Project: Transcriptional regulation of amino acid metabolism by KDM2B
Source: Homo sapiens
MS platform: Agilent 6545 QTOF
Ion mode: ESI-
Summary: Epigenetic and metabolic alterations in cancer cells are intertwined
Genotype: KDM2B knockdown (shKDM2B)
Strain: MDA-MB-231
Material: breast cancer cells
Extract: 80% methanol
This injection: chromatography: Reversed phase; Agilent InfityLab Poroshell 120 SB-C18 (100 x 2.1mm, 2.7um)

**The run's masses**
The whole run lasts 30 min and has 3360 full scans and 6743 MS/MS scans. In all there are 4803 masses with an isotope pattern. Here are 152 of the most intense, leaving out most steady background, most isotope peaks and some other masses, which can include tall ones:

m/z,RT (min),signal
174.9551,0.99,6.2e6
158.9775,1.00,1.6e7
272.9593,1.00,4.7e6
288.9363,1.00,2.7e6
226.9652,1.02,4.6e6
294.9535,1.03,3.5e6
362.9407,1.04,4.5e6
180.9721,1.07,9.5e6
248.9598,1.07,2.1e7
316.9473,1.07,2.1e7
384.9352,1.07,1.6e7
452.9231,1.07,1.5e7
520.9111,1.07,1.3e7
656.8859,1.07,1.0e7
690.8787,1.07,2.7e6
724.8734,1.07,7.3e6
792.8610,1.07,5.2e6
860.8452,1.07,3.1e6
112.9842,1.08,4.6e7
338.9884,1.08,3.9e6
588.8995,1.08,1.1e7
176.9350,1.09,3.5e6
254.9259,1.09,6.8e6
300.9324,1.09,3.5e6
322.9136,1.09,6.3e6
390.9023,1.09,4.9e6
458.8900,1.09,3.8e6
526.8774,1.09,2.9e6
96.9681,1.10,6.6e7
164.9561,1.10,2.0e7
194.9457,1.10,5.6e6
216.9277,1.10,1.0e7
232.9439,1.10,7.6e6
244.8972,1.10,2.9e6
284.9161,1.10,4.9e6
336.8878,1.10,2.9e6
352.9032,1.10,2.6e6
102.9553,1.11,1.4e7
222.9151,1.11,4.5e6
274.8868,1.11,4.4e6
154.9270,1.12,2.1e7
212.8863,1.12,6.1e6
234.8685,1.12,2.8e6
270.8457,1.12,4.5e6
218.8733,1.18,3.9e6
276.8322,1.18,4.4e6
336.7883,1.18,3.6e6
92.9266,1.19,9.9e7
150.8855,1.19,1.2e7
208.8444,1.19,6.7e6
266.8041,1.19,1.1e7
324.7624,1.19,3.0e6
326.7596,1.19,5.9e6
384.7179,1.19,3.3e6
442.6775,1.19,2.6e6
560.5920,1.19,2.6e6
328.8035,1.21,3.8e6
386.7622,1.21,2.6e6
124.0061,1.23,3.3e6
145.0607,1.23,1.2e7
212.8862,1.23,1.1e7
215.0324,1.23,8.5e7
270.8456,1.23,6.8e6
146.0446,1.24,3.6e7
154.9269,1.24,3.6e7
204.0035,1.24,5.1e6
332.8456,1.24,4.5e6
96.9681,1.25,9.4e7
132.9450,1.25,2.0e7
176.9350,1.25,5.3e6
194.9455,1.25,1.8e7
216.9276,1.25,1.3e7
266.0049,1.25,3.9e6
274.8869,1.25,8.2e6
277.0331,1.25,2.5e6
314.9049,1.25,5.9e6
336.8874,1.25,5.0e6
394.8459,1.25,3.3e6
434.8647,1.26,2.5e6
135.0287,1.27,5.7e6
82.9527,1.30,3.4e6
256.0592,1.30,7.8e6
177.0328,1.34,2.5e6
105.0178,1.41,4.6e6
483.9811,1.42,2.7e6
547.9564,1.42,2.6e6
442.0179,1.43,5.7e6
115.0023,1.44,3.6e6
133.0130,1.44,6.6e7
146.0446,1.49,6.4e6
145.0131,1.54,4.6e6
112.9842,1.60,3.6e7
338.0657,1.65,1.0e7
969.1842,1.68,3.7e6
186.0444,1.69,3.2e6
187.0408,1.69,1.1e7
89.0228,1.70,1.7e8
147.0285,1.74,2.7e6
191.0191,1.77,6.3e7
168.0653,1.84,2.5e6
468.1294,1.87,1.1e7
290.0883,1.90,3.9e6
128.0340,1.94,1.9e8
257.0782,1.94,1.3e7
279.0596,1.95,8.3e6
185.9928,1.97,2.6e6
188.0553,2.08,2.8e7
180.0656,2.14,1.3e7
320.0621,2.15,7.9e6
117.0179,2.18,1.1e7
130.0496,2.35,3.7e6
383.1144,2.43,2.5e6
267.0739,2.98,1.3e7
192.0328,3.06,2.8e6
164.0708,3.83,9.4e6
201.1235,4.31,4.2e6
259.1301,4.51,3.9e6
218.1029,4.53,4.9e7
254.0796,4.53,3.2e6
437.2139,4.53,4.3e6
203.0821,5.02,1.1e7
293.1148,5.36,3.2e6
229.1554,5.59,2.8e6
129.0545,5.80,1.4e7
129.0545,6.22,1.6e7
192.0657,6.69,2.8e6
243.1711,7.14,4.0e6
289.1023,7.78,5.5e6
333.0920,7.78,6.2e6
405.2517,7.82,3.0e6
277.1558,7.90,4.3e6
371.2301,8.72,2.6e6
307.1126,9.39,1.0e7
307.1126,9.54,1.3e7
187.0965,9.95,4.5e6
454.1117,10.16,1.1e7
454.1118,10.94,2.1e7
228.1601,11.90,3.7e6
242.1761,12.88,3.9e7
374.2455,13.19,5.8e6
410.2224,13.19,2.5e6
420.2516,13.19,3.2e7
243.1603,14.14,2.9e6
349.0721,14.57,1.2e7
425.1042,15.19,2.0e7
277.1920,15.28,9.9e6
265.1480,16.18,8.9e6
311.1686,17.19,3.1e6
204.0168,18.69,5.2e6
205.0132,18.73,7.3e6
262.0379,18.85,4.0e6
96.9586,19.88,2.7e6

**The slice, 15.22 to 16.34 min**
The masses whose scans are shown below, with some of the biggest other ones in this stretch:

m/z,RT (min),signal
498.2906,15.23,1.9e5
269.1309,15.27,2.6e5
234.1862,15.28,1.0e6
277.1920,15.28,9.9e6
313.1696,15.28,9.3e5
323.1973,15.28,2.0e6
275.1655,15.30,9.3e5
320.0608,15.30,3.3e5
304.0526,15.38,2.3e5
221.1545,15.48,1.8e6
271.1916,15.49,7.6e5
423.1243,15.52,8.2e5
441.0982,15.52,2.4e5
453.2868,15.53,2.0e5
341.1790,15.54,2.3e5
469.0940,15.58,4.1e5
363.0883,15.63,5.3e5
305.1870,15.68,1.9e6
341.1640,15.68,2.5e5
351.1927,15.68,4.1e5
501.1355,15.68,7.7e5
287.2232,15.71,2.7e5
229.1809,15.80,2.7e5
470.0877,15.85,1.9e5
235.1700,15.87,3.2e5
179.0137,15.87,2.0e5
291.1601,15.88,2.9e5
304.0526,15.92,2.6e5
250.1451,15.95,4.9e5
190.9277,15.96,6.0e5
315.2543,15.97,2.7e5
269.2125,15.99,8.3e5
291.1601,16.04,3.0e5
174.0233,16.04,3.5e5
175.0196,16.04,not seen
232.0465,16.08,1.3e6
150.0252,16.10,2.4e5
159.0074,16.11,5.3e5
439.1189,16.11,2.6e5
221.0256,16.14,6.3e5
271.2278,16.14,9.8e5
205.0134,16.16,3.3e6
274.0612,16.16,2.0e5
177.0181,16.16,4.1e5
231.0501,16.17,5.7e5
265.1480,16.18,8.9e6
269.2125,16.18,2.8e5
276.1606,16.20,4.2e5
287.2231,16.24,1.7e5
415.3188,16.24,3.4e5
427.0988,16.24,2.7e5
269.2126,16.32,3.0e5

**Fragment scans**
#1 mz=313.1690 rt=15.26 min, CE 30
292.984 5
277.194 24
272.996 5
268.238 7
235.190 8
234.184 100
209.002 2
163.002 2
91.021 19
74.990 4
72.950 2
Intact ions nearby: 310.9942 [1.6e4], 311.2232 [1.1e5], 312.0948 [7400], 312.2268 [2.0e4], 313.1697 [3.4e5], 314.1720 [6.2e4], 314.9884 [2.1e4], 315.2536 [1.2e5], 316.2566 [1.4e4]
Formula candidates: C15H26N2O3P-, score 0.14.

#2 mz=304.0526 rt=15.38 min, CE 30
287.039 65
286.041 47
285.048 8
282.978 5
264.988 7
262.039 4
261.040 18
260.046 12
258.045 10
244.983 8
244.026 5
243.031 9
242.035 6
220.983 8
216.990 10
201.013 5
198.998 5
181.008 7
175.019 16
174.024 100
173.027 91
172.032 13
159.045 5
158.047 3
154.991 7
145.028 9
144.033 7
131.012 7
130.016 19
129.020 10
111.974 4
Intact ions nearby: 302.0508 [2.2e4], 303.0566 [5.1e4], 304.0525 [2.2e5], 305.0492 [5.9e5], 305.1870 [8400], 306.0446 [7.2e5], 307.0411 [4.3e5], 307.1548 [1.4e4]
Neutral losses: H2O to 286.041, CH2O2 to 258.045.

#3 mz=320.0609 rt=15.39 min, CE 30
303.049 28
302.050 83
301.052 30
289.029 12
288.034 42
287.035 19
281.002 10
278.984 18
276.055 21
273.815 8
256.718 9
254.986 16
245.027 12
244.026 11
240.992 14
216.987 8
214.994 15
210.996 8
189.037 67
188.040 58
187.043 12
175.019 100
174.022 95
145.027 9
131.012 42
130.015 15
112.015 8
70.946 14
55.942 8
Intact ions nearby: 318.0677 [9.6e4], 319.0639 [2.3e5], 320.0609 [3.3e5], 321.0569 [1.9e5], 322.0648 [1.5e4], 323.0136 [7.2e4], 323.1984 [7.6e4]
Neutral losses: CH4O to 288.034, C2H5NO2 to 245.027.

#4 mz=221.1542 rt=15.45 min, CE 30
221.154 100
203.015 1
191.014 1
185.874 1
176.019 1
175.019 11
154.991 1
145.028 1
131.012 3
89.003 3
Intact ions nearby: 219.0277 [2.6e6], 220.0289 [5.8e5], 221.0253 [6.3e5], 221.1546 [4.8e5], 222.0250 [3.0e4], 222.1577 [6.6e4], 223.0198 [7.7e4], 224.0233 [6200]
Best ion formula, uncertain: C14H21O2-. This ion alone may not settle the call. The spectrum may be mixed.

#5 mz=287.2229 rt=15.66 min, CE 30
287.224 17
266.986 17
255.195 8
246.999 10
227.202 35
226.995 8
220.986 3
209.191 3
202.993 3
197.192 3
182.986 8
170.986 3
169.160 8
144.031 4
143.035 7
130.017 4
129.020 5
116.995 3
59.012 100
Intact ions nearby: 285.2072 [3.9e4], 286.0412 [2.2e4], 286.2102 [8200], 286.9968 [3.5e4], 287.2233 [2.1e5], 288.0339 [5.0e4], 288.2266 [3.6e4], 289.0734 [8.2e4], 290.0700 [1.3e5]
The ion is C16H31O4-. Confidence 0.96.
Peaks: 255.195 C15H27O3- loss of CH4O; 59.012 C2H3O2-

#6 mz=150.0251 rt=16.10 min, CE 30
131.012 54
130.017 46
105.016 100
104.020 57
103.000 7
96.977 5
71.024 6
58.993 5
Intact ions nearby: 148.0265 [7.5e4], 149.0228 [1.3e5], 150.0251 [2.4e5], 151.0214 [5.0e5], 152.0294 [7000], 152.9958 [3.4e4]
Neutral losses: HF to 130.017, CH2O2 to 104.020.

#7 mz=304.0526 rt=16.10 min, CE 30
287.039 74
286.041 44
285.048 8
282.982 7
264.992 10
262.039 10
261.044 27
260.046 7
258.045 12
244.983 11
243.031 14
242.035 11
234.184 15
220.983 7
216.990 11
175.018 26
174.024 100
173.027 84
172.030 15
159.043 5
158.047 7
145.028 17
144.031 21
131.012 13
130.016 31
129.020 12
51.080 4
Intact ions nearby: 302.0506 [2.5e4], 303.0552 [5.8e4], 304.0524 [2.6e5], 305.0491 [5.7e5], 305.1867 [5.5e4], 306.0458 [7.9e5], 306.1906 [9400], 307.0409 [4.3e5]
Neutral losses: H2O to 286.041, HNCO to 261.044, CH2O2 to 258.045.

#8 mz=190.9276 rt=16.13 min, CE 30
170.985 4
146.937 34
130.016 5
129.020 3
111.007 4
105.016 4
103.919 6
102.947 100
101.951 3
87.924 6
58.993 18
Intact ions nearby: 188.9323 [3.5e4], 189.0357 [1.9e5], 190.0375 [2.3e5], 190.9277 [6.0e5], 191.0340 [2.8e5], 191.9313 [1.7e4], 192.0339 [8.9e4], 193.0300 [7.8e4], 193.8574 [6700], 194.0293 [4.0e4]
Likely inorganic or metal-containing ion. Confidence 0.80.

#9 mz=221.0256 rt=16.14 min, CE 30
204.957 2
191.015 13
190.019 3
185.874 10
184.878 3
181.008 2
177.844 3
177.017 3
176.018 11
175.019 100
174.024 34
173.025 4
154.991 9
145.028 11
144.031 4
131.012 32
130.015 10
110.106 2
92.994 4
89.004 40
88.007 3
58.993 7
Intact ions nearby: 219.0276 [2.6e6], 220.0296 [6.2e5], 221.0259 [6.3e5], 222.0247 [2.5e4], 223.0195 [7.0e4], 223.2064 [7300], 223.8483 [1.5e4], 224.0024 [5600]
Neutral losses: CH2O to 191.015, CH2O2 to 175.019.

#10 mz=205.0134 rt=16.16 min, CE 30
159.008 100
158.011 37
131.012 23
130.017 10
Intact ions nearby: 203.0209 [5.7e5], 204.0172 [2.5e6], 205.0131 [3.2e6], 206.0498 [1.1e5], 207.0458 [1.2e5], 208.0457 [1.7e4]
Best ion formula, uncertain: C10H5O5-. This ion alone may not settle the call. Confidence 0.56.

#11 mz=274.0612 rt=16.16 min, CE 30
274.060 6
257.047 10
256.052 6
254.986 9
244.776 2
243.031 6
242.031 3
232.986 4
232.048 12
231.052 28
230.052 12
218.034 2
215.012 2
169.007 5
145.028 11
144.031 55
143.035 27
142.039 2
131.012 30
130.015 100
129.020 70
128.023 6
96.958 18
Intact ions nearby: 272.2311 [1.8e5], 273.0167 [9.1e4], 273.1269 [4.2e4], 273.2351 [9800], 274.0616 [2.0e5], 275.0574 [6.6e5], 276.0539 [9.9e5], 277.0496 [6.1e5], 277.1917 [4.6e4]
No confident match or formula.

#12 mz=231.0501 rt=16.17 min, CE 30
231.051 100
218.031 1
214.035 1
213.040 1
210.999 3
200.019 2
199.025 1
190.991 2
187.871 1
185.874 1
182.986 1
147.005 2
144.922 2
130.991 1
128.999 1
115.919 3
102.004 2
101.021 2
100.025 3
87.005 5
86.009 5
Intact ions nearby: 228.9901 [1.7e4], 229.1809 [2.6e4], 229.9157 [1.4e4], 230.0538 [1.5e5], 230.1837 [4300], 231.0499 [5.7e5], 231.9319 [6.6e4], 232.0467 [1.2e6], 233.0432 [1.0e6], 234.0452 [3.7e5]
Likely inorganic or metal-containing ion. This scan alone may not settle the call. Confidence 0.78.

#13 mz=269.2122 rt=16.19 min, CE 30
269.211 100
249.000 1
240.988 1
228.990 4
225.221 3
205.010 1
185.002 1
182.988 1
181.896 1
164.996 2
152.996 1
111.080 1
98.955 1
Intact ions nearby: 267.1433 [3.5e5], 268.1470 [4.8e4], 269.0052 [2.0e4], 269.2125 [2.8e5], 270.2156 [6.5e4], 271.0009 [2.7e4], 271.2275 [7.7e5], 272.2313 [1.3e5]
Best ion formula, uncertain: C16H29O3-.

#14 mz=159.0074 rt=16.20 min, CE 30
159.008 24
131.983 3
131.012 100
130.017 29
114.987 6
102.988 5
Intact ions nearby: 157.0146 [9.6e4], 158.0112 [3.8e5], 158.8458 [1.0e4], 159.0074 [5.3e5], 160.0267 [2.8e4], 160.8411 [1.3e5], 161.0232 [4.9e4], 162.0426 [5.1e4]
Likely formula C9H4O3 ([M-H]-, ion C9H3O3-). Confidence 0.83.

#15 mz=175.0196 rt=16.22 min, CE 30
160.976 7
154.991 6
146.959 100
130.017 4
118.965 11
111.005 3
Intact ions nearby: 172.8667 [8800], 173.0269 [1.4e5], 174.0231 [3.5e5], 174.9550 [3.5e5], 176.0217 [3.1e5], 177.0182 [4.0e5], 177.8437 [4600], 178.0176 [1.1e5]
Likely inorganic or metal-containing ion. Confidence 0.80.

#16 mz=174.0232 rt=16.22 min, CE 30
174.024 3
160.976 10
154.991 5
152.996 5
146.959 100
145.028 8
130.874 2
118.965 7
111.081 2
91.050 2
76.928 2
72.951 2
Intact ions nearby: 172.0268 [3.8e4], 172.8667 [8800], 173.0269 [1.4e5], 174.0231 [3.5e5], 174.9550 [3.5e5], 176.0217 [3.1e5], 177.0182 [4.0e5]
Likely inorganic or metal-containing ion. Confidence 0.80.

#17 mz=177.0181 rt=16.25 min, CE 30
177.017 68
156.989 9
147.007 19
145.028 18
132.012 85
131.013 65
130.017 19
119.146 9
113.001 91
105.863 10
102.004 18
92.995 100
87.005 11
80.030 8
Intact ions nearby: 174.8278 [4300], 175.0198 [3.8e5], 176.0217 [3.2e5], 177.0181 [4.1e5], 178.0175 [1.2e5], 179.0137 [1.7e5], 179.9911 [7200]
Neutral losses: CH2O to 147.007, CH2O2 + H2O to 113.001.

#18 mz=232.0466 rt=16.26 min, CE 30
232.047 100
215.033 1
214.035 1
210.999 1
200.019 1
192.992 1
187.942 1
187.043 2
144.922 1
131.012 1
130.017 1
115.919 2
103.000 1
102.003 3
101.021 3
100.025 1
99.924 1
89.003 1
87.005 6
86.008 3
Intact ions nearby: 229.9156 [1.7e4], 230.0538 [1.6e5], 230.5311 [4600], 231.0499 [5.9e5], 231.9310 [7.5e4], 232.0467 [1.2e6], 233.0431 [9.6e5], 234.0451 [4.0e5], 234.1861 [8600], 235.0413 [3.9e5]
Neutral losses: H2O to 214.035, CH4O to 200.019.

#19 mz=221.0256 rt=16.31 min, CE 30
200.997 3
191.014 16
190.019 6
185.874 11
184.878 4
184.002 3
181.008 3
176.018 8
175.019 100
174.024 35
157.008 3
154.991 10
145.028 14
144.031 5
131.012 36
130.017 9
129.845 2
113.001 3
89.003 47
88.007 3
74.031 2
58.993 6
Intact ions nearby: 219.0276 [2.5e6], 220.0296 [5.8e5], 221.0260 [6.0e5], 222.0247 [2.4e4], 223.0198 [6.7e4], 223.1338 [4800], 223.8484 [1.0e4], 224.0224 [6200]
Neutral losses: CH2O to 191.014, CH2O2 to 175.019.

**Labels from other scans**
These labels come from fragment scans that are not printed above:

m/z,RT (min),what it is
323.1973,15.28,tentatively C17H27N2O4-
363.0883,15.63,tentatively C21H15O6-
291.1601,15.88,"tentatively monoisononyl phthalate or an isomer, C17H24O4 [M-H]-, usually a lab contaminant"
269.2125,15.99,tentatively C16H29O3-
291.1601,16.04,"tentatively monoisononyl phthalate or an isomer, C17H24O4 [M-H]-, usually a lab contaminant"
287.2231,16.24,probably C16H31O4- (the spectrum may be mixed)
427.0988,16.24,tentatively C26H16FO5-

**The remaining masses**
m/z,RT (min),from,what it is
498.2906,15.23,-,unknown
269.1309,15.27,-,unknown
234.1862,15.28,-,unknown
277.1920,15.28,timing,probably [M-H]- of the molecule that gives 323.1973 (tentatively C16H26N2O2)
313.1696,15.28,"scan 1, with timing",probably [M+Cl]- of the molecule that gives 323.1973 (tentatively C16H26N2O2)
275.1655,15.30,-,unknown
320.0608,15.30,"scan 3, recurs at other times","unknown (perhaps background, or a peak's tail)"
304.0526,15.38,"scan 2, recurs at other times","unknown (perhaps background, or a peak's tail)"
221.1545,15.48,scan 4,tentatively C14H21O2- (the spectrum may be mixed)
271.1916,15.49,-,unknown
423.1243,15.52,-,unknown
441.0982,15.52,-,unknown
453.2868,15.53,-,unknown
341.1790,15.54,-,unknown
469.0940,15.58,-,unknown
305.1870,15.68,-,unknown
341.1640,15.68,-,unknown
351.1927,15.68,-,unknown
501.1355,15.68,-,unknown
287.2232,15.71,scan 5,C16H31O4-
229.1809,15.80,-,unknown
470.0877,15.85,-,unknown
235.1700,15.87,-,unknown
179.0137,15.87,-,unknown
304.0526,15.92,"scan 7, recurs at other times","unknown (perhaps background, or a peak's tail)"
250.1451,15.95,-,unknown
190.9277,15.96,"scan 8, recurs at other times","probably an inorganic or metal-containing ion (perhaps background, or a peak's tail)"
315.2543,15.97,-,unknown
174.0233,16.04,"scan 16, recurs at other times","probably an inorganic or metal-containing ion (perhaps background, or a peak's tail)"
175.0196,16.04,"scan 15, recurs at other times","probably an inorganic or metal-containing ion (not in the survey scan, so doubtful) (perhaps background, or a peak's tail)"
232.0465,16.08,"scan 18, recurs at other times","unknown (perhaps background, or a peak's tail)"
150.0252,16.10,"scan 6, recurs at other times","unknown (perhaps background, or a peak's tail)"
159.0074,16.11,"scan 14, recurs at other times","probably C9H4O3 [M-H]- (perhaps background, or a peak's tail)"
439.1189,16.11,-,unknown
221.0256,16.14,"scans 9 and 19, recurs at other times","unknown (perhaps background, or a peak's tail)"
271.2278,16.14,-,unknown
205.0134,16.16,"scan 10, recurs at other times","tentatively C10H5O5- (perhaps background, or a peak's tail)"
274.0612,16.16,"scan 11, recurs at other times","unknown (perhaps background, or a peak's tail)"
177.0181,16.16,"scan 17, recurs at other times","unknown (perhaps background, or a peak's tail)"
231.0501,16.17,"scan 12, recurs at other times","probably an inorganic or metal-containing ion (perhaps background, or a peak's tail)"
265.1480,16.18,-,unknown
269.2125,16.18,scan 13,tentatively C16H29O3-
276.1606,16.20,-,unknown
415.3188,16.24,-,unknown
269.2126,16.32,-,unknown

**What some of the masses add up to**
- At 15.28 min, 3 masses probably come from one molecule, C16H26N2O2: 323.1973 [M+HCOO]-, 277.1920 [M-H]- and 313.1696 [M+Cl]-.